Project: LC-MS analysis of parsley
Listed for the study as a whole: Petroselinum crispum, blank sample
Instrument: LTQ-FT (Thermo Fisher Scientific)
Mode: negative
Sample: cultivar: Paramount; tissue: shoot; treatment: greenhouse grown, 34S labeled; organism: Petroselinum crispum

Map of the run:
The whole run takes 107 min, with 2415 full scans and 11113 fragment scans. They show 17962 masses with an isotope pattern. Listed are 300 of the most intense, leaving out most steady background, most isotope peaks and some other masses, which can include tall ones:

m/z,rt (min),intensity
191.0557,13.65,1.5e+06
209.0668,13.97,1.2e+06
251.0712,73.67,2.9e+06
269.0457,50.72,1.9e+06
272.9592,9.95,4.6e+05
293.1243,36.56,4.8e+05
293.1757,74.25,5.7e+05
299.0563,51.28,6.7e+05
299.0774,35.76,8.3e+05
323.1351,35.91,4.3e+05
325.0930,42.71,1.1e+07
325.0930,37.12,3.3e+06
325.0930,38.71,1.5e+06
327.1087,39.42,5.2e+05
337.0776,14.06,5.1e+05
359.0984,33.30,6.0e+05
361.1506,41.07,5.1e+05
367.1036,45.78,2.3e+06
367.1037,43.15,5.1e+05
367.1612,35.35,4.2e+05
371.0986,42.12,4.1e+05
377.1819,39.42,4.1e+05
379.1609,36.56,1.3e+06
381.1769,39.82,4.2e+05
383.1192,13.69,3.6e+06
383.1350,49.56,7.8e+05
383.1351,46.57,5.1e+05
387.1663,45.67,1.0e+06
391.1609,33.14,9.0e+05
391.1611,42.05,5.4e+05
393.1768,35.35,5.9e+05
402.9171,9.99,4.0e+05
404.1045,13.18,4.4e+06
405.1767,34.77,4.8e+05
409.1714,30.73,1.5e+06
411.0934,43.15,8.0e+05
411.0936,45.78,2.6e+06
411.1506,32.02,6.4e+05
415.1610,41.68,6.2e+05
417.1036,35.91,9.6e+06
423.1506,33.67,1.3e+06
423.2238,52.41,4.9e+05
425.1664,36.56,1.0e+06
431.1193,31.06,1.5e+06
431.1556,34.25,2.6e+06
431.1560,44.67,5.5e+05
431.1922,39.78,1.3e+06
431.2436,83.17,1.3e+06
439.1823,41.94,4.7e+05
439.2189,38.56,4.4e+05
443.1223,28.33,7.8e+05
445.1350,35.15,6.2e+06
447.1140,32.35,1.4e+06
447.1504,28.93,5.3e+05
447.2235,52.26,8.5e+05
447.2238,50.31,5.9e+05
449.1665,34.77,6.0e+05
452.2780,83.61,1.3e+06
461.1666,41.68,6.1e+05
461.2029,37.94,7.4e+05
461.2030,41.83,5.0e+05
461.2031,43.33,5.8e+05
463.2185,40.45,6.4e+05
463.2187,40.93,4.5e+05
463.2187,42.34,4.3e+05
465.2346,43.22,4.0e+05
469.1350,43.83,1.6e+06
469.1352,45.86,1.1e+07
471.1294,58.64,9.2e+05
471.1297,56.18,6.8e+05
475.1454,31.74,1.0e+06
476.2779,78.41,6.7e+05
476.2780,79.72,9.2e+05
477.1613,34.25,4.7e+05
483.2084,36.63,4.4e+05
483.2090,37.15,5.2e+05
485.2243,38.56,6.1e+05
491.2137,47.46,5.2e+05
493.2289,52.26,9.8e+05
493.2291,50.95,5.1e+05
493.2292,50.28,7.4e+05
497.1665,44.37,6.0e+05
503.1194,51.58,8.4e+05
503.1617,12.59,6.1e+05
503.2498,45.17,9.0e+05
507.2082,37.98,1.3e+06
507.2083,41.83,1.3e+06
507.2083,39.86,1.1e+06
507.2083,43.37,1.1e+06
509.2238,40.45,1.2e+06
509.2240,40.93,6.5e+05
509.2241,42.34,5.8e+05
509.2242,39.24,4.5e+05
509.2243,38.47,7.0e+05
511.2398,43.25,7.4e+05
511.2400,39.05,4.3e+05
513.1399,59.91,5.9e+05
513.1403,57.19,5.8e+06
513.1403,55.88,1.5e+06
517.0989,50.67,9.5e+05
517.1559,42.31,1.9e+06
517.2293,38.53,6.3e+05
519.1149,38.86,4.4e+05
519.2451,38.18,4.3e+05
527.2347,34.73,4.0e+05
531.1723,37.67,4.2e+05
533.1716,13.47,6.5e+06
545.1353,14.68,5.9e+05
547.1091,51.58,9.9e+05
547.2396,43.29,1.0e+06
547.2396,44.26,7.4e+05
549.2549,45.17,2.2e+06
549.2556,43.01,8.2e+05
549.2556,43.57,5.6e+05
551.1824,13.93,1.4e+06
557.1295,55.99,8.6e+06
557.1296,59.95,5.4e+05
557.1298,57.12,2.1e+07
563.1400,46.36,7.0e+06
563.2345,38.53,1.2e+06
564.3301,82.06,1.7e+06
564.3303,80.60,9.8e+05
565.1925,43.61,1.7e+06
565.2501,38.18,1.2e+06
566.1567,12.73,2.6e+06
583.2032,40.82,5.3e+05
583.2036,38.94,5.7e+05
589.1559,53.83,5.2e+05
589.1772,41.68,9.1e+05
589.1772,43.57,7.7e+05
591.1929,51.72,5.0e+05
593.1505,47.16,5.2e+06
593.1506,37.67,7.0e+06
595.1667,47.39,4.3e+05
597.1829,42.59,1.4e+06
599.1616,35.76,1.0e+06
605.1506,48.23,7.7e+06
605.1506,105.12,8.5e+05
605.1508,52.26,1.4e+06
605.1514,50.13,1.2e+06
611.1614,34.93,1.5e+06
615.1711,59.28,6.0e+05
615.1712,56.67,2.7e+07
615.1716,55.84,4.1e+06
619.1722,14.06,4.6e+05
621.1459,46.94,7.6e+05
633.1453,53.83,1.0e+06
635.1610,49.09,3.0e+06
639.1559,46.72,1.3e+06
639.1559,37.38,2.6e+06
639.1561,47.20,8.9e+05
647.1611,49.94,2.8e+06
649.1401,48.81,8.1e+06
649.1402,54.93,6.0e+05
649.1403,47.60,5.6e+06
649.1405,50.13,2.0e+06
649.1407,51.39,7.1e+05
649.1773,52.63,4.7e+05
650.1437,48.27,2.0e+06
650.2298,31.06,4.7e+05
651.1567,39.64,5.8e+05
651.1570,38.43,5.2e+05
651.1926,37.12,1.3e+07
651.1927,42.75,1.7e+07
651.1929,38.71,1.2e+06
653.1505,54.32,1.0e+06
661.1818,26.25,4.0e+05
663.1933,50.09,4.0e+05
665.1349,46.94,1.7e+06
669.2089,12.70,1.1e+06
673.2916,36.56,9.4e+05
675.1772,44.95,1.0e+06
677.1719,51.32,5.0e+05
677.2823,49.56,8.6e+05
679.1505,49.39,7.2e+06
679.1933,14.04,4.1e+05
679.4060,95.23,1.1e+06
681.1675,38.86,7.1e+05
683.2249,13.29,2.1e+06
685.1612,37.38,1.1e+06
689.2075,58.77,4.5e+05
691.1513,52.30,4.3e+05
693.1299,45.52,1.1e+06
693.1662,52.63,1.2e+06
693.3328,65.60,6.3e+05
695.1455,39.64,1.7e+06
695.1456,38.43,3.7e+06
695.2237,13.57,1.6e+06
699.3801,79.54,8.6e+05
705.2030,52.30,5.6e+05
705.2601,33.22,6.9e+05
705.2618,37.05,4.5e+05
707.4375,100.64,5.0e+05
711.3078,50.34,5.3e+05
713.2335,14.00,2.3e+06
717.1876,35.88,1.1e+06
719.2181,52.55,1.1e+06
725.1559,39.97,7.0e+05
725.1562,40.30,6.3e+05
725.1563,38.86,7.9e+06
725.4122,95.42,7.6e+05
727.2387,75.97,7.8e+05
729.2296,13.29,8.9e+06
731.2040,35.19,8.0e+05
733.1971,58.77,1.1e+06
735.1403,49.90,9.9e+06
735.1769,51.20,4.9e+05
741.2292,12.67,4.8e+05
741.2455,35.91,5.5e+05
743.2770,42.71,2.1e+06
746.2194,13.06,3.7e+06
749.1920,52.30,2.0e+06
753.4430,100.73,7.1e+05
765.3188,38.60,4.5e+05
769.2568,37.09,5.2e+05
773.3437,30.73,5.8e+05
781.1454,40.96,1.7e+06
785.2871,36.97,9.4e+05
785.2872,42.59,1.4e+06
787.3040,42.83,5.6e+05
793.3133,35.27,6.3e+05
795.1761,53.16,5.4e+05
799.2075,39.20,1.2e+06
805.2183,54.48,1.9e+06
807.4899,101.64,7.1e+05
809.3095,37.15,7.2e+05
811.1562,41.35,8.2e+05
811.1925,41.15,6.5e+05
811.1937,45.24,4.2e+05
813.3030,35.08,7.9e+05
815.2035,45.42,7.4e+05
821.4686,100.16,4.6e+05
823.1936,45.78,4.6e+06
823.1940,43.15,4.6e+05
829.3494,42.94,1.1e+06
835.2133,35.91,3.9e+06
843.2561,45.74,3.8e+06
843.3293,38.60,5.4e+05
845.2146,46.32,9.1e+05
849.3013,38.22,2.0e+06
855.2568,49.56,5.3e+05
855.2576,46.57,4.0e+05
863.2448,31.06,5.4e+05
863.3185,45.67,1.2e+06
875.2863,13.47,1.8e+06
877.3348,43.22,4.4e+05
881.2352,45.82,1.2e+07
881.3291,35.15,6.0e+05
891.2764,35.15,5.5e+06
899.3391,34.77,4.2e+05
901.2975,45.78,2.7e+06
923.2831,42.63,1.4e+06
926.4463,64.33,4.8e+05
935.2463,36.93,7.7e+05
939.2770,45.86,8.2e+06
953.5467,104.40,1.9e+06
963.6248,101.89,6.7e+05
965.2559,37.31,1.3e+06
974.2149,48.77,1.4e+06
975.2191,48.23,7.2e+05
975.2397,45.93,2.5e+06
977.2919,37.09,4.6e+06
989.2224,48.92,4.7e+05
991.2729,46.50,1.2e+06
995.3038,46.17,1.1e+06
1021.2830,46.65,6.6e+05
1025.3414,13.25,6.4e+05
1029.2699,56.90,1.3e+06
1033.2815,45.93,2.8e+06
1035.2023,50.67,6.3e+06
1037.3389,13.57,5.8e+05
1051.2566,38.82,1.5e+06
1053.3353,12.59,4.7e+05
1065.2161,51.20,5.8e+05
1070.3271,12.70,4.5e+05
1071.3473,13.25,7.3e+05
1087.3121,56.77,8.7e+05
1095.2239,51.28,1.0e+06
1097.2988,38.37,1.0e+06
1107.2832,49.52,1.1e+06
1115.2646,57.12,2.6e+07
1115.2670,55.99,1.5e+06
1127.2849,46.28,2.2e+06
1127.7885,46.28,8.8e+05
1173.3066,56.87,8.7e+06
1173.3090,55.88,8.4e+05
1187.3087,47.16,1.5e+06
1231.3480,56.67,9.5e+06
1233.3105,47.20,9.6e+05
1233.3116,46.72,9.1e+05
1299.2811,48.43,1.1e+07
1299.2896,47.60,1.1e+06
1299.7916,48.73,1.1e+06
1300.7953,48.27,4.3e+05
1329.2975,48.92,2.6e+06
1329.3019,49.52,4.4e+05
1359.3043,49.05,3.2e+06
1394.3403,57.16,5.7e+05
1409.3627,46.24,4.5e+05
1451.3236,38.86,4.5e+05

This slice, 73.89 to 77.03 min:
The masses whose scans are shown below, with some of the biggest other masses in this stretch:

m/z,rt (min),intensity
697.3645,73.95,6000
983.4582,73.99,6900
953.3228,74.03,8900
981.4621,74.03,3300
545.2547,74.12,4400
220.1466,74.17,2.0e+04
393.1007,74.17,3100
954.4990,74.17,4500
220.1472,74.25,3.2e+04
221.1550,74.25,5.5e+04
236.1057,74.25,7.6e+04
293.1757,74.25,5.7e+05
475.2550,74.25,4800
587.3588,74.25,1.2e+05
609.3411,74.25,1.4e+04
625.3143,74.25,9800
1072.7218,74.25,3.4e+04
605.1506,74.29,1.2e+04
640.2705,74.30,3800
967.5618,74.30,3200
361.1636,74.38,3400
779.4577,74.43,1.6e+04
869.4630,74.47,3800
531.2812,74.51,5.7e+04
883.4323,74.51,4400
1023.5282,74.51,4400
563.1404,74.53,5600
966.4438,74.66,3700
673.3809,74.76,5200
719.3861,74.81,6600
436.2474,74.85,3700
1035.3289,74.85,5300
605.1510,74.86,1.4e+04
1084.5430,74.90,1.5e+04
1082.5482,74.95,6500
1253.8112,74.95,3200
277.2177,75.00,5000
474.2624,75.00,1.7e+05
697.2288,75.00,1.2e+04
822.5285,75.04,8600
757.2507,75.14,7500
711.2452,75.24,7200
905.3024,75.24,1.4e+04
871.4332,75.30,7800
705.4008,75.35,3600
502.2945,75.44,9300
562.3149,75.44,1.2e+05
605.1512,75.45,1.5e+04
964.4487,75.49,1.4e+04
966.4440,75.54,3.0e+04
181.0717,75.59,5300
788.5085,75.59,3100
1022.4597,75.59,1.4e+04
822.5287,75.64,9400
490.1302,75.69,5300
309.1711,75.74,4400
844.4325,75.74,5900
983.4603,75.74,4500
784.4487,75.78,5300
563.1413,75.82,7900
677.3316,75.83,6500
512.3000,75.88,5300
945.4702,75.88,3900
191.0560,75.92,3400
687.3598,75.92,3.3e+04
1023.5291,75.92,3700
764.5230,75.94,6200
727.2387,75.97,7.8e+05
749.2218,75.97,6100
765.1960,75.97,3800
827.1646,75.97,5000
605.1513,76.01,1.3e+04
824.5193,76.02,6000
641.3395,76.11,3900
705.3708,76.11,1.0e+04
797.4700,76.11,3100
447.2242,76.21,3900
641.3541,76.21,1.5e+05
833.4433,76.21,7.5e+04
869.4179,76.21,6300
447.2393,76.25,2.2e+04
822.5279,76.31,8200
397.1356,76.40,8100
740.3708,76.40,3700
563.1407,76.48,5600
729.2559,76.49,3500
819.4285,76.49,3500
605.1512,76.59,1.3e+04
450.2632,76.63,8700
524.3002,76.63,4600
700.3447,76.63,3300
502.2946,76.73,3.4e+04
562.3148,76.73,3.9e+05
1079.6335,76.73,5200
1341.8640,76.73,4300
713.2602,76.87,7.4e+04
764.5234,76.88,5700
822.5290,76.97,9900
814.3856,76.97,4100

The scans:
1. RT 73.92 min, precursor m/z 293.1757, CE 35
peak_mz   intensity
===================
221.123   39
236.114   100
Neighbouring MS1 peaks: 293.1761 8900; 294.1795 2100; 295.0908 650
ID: Ion formula probably C17H25O4-. Much of the strong signal is not assigned to this ion.

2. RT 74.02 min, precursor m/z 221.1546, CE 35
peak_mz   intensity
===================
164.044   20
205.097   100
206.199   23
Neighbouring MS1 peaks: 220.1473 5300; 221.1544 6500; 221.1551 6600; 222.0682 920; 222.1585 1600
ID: Ion formula probably C14H21O2-. This scan alone may not settle the call. Much of the strong signal is not assigned to this ion. The spectrum may be mixed.

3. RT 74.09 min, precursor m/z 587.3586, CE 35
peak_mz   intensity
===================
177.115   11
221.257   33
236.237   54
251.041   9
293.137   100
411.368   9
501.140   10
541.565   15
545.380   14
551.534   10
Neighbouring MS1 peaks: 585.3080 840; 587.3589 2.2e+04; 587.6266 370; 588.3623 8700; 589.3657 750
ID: Ion formula probably C34H51O8-. Much of the strong signal is not assigned to this ion.

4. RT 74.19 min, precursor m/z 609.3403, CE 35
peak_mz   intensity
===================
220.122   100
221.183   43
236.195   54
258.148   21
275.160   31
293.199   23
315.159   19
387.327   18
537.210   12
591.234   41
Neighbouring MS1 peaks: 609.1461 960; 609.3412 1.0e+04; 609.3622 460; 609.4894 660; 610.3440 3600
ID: Ion formula probably C34H50NaO8-. This ion alone may not settle the call.

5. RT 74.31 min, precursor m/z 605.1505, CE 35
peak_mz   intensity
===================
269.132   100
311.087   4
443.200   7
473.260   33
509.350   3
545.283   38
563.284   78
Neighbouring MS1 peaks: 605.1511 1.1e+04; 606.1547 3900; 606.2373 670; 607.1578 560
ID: Ion formula probably C28H29O15-. This scan alone may not settle the call. Much of the strong signal is not assigned to this ion.

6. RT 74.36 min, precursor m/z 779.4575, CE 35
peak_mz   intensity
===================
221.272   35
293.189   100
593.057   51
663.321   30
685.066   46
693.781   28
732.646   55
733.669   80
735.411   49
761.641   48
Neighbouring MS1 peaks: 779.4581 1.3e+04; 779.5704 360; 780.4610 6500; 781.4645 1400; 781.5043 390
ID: Ion formula probably C42H67O13-. Much of the strong signal is not assigned to this ion.

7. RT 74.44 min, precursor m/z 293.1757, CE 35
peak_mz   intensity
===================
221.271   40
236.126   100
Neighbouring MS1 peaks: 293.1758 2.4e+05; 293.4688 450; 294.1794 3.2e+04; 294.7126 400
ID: Ion formula probably C17H25O4-. Much of the strong signal is not assigned to this ion.

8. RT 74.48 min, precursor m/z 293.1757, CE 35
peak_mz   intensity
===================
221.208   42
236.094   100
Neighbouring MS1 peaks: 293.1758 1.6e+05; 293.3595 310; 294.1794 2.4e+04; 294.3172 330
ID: Ion formula probably C17H25O4-. Much of the strong signal is not assigned to this ion.

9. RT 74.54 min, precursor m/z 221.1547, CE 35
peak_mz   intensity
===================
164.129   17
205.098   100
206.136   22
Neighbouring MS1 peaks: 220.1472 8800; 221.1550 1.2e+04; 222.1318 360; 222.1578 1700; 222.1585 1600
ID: Ion formula probably C14H21O2-. This scan alone may not settle the call. Much of the strong signal is not assigned to this ion.

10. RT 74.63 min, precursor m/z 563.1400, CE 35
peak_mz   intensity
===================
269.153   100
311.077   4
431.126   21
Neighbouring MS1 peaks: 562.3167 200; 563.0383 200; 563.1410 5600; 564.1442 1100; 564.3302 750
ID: Ion formula probably C26H27O14-. This scan alone may not settle the call.

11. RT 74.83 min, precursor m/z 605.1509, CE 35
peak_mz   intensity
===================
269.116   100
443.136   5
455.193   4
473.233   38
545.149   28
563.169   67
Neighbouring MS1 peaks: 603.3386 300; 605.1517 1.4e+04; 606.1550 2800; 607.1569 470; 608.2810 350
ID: The ion is C28H29O15-. This scan alone may not settle the call. Much of the strong signal is not assigned to this ion.

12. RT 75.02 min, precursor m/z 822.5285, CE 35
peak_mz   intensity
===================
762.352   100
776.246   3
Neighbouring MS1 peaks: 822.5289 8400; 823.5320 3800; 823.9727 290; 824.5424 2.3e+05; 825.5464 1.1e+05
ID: Ion formula probably C45H77NO10P-. Much of the strong signal is not assigned to this ion.

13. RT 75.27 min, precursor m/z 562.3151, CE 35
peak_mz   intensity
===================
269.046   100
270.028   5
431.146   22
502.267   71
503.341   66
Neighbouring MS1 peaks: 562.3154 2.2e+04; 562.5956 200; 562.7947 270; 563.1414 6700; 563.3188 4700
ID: Ion formula probably C27H49NO9P-. This scan alone may not settle the call.

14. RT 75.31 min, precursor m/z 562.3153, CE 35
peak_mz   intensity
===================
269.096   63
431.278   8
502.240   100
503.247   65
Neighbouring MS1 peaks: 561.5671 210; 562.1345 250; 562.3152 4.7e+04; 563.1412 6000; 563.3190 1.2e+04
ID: Ion formula probably C27H49NO9P-. This scan alone may not settle the call. Much of the strong signal is not assigned to this ion.

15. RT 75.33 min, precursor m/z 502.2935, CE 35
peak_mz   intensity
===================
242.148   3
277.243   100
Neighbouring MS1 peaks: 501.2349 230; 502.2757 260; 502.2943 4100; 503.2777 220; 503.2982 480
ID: Ion formula probably C25H45NO7P-. This ion alone may not settle the call.

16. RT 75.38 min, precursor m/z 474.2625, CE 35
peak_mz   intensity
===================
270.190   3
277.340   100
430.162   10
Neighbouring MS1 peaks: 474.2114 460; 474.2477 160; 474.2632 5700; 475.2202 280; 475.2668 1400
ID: Ion formula probably C23H41NO7P-. Much of the strong signal is not assigned to this ion.

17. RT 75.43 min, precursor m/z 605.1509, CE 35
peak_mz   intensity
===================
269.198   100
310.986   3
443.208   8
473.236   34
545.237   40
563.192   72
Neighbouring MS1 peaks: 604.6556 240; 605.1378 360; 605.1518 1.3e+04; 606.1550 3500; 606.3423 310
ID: Ion formula probably C28H29O15-. This scan alone may not settle the call. Much of the strong signal is not assigned to this ion.

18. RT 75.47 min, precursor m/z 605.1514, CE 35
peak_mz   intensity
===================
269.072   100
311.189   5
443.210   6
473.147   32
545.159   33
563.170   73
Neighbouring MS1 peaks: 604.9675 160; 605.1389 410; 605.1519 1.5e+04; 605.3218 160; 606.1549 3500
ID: Ion formula probably C28H29O15-. This scan alone may not settle the call. Much of the strong signal is not assigned to this ion.

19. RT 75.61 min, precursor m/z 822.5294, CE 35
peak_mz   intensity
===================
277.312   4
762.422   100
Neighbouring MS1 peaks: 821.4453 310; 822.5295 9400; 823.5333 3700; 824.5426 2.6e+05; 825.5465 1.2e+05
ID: Ion formula probably C45H77NO10P-. Much of the strong signal is not assigned to this ion.

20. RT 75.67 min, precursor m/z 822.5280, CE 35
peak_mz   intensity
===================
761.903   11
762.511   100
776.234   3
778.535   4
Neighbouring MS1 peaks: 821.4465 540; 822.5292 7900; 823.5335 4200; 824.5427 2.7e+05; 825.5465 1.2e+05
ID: Ion formula probably C45H77NO10P-. Confidence 0.69.
Peak formulas, by exact mass: m/z 762.511 C43H73NO8P- (loss of C2H4O2)

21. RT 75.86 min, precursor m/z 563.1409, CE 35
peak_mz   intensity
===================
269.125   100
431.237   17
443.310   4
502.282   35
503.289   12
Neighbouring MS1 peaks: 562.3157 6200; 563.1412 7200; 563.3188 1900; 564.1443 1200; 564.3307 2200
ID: Ion formula probably C26H27O14-. This scan alone may not settle the call.

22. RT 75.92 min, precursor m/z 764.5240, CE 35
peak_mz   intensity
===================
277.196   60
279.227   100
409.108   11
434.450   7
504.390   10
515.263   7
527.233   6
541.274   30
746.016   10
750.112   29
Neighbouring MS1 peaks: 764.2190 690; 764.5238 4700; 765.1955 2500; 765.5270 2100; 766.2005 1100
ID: Ion formula probably C43H75NO8P-.

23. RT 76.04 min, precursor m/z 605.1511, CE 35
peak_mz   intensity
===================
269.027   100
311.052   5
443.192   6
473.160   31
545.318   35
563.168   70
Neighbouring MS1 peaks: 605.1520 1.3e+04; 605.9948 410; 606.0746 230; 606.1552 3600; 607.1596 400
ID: The ion is C28H29O15-. This scan alone may not settle the call. Much of the strong signal is not assigned to this ion.

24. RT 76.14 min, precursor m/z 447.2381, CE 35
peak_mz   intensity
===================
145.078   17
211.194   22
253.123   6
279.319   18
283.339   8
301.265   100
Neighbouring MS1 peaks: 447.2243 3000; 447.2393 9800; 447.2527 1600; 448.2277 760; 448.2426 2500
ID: Ion formula probably C25H35O7-. This scan alone may not settle the call. Much of the strong signal is not assigned to this ion.

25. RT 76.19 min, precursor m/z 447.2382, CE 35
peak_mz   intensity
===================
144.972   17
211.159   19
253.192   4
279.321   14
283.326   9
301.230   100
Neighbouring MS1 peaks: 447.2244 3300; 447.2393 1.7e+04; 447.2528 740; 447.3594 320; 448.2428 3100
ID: Ion formula probably C25H35O7-. This scan alone may not settle the call. Much of the strong signal is not assigned to this ion.

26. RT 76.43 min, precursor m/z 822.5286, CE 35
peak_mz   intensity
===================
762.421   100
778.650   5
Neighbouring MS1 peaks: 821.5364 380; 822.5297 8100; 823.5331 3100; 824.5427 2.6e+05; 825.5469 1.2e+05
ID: Ion formula probably C45H77NO10P-. Much of the strong signal is not assigned to this ion.

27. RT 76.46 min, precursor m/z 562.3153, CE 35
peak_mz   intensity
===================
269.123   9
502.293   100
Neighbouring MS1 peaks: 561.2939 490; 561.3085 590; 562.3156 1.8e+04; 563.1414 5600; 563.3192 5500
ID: Ion formula probably C27H49NO9P-. This scan alone may not settle the call. Confidence 0.78.
Peak formulas, by exact mass: m/z 502.293 C25H45NO7P- (loss of C2H4O2)

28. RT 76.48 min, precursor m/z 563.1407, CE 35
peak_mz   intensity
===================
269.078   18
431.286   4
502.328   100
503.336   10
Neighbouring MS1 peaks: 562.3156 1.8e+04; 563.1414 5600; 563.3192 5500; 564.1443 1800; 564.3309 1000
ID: The ion is C26H27O14-. This scan alone may not settle the call. Much of the strong signal is not assigned to this ion. The spectrum may be mixed.

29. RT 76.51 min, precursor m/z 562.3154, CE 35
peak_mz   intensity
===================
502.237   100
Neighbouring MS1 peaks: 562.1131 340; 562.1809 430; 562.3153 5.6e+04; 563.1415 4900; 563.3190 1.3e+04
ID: Ion formula probably C27H49NO9P-. This scan alone may not settle the call.

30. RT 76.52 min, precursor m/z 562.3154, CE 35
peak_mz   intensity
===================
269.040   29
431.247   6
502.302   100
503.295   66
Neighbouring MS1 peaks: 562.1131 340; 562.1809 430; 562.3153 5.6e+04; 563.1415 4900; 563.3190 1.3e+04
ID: Ion formula probably C27H49NO9P-. This scan alone may not settle the call.

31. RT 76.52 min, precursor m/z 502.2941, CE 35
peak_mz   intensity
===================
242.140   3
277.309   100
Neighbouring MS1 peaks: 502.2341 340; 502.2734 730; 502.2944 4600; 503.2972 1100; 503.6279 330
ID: Ion formula probably C25H45NO7P-. This ion alone may not settle the call.

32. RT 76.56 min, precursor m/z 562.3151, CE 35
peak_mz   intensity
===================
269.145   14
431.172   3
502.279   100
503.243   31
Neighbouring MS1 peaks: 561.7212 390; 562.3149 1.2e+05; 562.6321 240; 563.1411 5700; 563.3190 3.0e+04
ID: Ion formula probably C27H49NO9P-. This scan alone may not settle the call. Much of the strong signal is not assigned to this ion.

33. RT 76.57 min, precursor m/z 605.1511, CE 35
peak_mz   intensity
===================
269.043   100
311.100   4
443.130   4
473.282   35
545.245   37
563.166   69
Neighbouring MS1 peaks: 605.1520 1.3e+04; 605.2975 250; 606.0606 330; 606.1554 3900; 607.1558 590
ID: Ion formula probably C28H29O15-. Much of the strong signal is not assigned to this ion.

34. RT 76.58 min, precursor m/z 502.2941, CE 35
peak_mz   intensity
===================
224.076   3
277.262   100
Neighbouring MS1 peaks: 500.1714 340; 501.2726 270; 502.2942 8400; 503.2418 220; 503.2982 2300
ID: Ion formula probably C25H45NO7P-. This ion alone may not settle the call.

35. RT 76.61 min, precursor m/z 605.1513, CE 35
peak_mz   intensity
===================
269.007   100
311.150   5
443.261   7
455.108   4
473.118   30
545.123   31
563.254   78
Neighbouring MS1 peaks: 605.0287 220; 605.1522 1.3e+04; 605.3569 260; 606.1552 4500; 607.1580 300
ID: Ion formula probably C28H29O15-. This scan alone may not settle the call. Much of the strong signal is not assigned to this ion.

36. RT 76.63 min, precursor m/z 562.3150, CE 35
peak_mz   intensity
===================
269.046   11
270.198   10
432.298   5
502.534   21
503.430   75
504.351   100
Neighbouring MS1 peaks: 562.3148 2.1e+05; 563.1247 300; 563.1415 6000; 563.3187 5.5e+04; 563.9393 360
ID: Ion formula probably C27H49NO9P-. Much of the strong signal is not assigned to this ion.

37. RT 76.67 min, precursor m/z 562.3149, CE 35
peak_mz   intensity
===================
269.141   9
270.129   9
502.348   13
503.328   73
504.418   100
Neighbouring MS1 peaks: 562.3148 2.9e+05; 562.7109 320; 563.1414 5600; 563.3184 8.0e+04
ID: Ion formula probably C27H49NO9P-. This scan alone may not settle the call. Much of the strong signal is not assigned to this ion.

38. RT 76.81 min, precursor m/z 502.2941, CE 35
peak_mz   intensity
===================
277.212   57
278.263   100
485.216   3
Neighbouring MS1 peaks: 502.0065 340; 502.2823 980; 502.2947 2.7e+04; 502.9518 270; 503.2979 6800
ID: Ion formula probably C25H45NO7P-.

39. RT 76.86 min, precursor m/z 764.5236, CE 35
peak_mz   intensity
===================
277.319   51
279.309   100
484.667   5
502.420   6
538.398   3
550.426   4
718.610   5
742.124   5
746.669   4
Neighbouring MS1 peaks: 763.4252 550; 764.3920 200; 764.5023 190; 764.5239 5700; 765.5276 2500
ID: Ion formula probably C43H75NO8P-. This ion alone may not settle the call. Much of the strong signal is not assigned to this ion.

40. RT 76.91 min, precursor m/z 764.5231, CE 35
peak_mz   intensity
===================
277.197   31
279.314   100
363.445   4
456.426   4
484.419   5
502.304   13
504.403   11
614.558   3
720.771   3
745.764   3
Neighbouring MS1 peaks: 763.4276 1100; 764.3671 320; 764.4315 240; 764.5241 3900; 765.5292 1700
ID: Ion formula probably C43H75NO8P-. This ion alone may not settle the call. Much of the strong signal is not assigned to this ion.

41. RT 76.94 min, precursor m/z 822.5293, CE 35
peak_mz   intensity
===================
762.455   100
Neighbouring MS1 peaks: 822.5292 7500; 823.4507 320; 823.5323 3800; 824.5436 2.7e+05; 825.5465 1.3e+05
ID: Ion formula probably C45H77NO10P-.

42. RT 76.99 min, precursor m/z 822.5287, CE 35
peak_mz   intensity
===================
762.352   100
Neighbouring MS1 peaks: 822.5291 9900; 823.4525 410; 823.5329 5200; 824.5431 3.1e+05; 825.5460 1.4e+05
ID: Ion formula probably C45H77NO10P-. Much of the strong signal is not assigned to this ion.

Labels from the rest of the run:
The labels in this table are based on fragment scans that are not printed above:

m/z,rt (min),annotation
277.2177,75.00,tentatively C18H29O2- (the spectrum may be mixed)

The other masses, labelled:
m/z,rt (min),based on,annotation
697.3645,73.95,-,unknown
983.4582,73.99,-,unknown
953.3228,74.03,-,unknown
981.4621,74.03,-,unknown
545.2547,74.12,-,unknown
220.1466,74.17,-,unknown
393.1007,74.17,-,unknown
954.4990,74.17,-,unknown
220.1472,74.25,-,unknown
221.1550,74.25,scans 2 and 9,tentatively C14H21O2- (the spectrum may be mixed)
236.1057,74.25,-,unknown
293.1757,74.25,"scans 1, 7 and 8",tentatively C17H25O4- (the spectrum may be mixed)
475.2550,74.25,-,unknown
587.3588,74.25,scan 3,tentatively C34H51O8- (the spectrum may be mixed)
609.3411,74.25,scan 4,tentatively C34H50NaO8-
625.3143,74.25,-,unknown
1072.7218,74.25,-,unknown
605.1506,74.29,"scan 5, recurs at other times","tentatively C28H29O15- (the spectrum may be mixed) (perhaps background, or a peak's tail)"
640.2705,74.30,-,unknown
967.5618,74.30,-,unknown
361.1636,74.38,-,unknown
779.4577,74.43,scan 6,tentatively C42H67O13- (the spectrum may be mixed)
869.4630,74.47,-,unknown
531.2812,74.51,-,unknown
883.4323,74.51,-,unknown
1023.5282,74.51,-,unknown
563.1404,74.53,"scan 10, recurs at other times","tentatively C26H27O14- (perhaps background, or a peak's tail)"
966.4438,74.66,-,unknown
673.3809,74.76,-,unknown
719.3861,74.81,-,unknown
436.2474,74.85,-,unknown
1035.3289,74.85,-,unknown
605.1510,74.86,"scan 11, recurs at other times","probably C28H29O15- (the spectrum may be mixed) (perhaps background, or a peak's tail)"
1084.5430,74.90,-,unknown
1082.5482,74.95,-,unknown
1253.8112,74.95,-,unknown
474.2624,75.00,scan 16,tentatively C23H41NO7P- (the spectrum may be mixed)
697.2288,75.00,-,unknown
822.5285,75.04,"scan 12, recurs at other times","tentatively C45H77NO10P- (the spectrum may be mixed) (perhaps background, or a peak's tail)"
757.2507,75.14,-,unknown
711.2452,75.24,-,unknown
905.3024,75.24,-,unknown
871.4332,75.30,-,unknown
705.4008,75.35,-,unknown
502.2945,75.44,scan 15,tentatively C25H45NO7P-
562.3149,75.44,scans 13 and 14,tentatively C27H49NO9P-
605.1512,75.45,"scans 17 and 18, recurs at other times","tentatively C28H29O15- (the spectrum may be mixed) (perhaps background, or a peak's tail)"
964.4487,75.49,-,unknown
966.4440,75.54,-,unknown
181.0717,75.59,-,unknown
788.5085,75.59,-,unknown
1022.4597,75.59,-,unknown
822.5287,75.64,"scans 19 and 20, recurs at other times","tentatively C45H77NO10P- (the spectrum may be mixed) (perhaps background, or a peak's tail)"
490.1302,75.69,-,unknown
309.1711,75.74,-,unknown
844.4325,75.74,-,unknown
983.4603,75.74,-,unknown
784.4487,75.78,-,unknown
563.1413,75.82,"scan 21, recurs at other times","tentatively C26H27O14- (perhaps background, or a peak's tail)"
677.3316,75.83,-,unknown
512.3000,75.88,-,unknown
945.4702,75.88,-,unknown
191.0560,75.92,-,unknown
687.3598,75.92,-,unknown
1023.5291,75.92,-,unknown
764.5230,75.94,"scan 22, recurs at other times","tentatively C43H75NO8P- (perhaps background, or a peak's tail)"
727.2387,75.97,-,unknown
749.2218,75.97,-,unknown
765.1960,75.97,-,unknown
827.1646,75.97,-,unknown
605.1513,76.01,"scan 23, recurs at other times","probably C28H29O15- (the spectrum may be mixed) (perhaps background, or a peak's tail)"
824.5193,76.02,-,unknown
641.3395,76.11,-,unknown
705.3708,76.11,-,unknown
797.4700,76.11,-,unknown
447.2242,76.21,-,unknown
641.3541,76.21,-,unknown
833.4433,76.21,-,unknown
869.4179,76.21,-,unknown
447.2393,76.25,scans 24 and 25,tentatively C25H35O7- (the spectrum may be mixed)
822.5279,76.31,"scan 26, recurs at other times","tentatively C45H77NO10P- (the spectrum may be mixed) (perhaps background, or a peak's tail)"
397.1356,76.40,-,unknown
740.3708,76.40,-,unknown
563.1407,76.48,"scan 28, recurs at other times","probably C26H27O14- (the spectrum may be mixed) (perhaps background, or a peak's tail)"
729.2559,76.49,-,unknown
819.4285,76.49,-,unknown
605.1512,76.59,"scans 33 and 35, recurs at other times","tentatively C28H29O15- (the spectrum may be mixed) (perhaps background, or a peak's tail)"
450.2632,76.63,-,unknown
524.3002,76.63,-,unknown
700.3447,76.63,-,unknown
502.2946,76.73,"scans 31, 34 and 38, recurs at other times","tentatively C25H45NO7P- (perhaps background, or a peak's tail)"
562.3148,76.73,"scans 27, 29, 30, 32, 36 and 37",tentatively C27H49NO9P-
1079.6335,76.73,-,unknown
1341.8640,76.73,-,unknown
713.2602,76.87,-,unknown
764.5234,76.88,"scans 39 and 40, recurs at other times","tentatively C43H75NO8P- (the spectrum may be mixed) (perhaps background, or a peak's tail)"
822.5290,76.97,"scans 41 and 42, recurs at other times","tentatively C45H77NO10P- (perhaps background, or a peak's tail)"
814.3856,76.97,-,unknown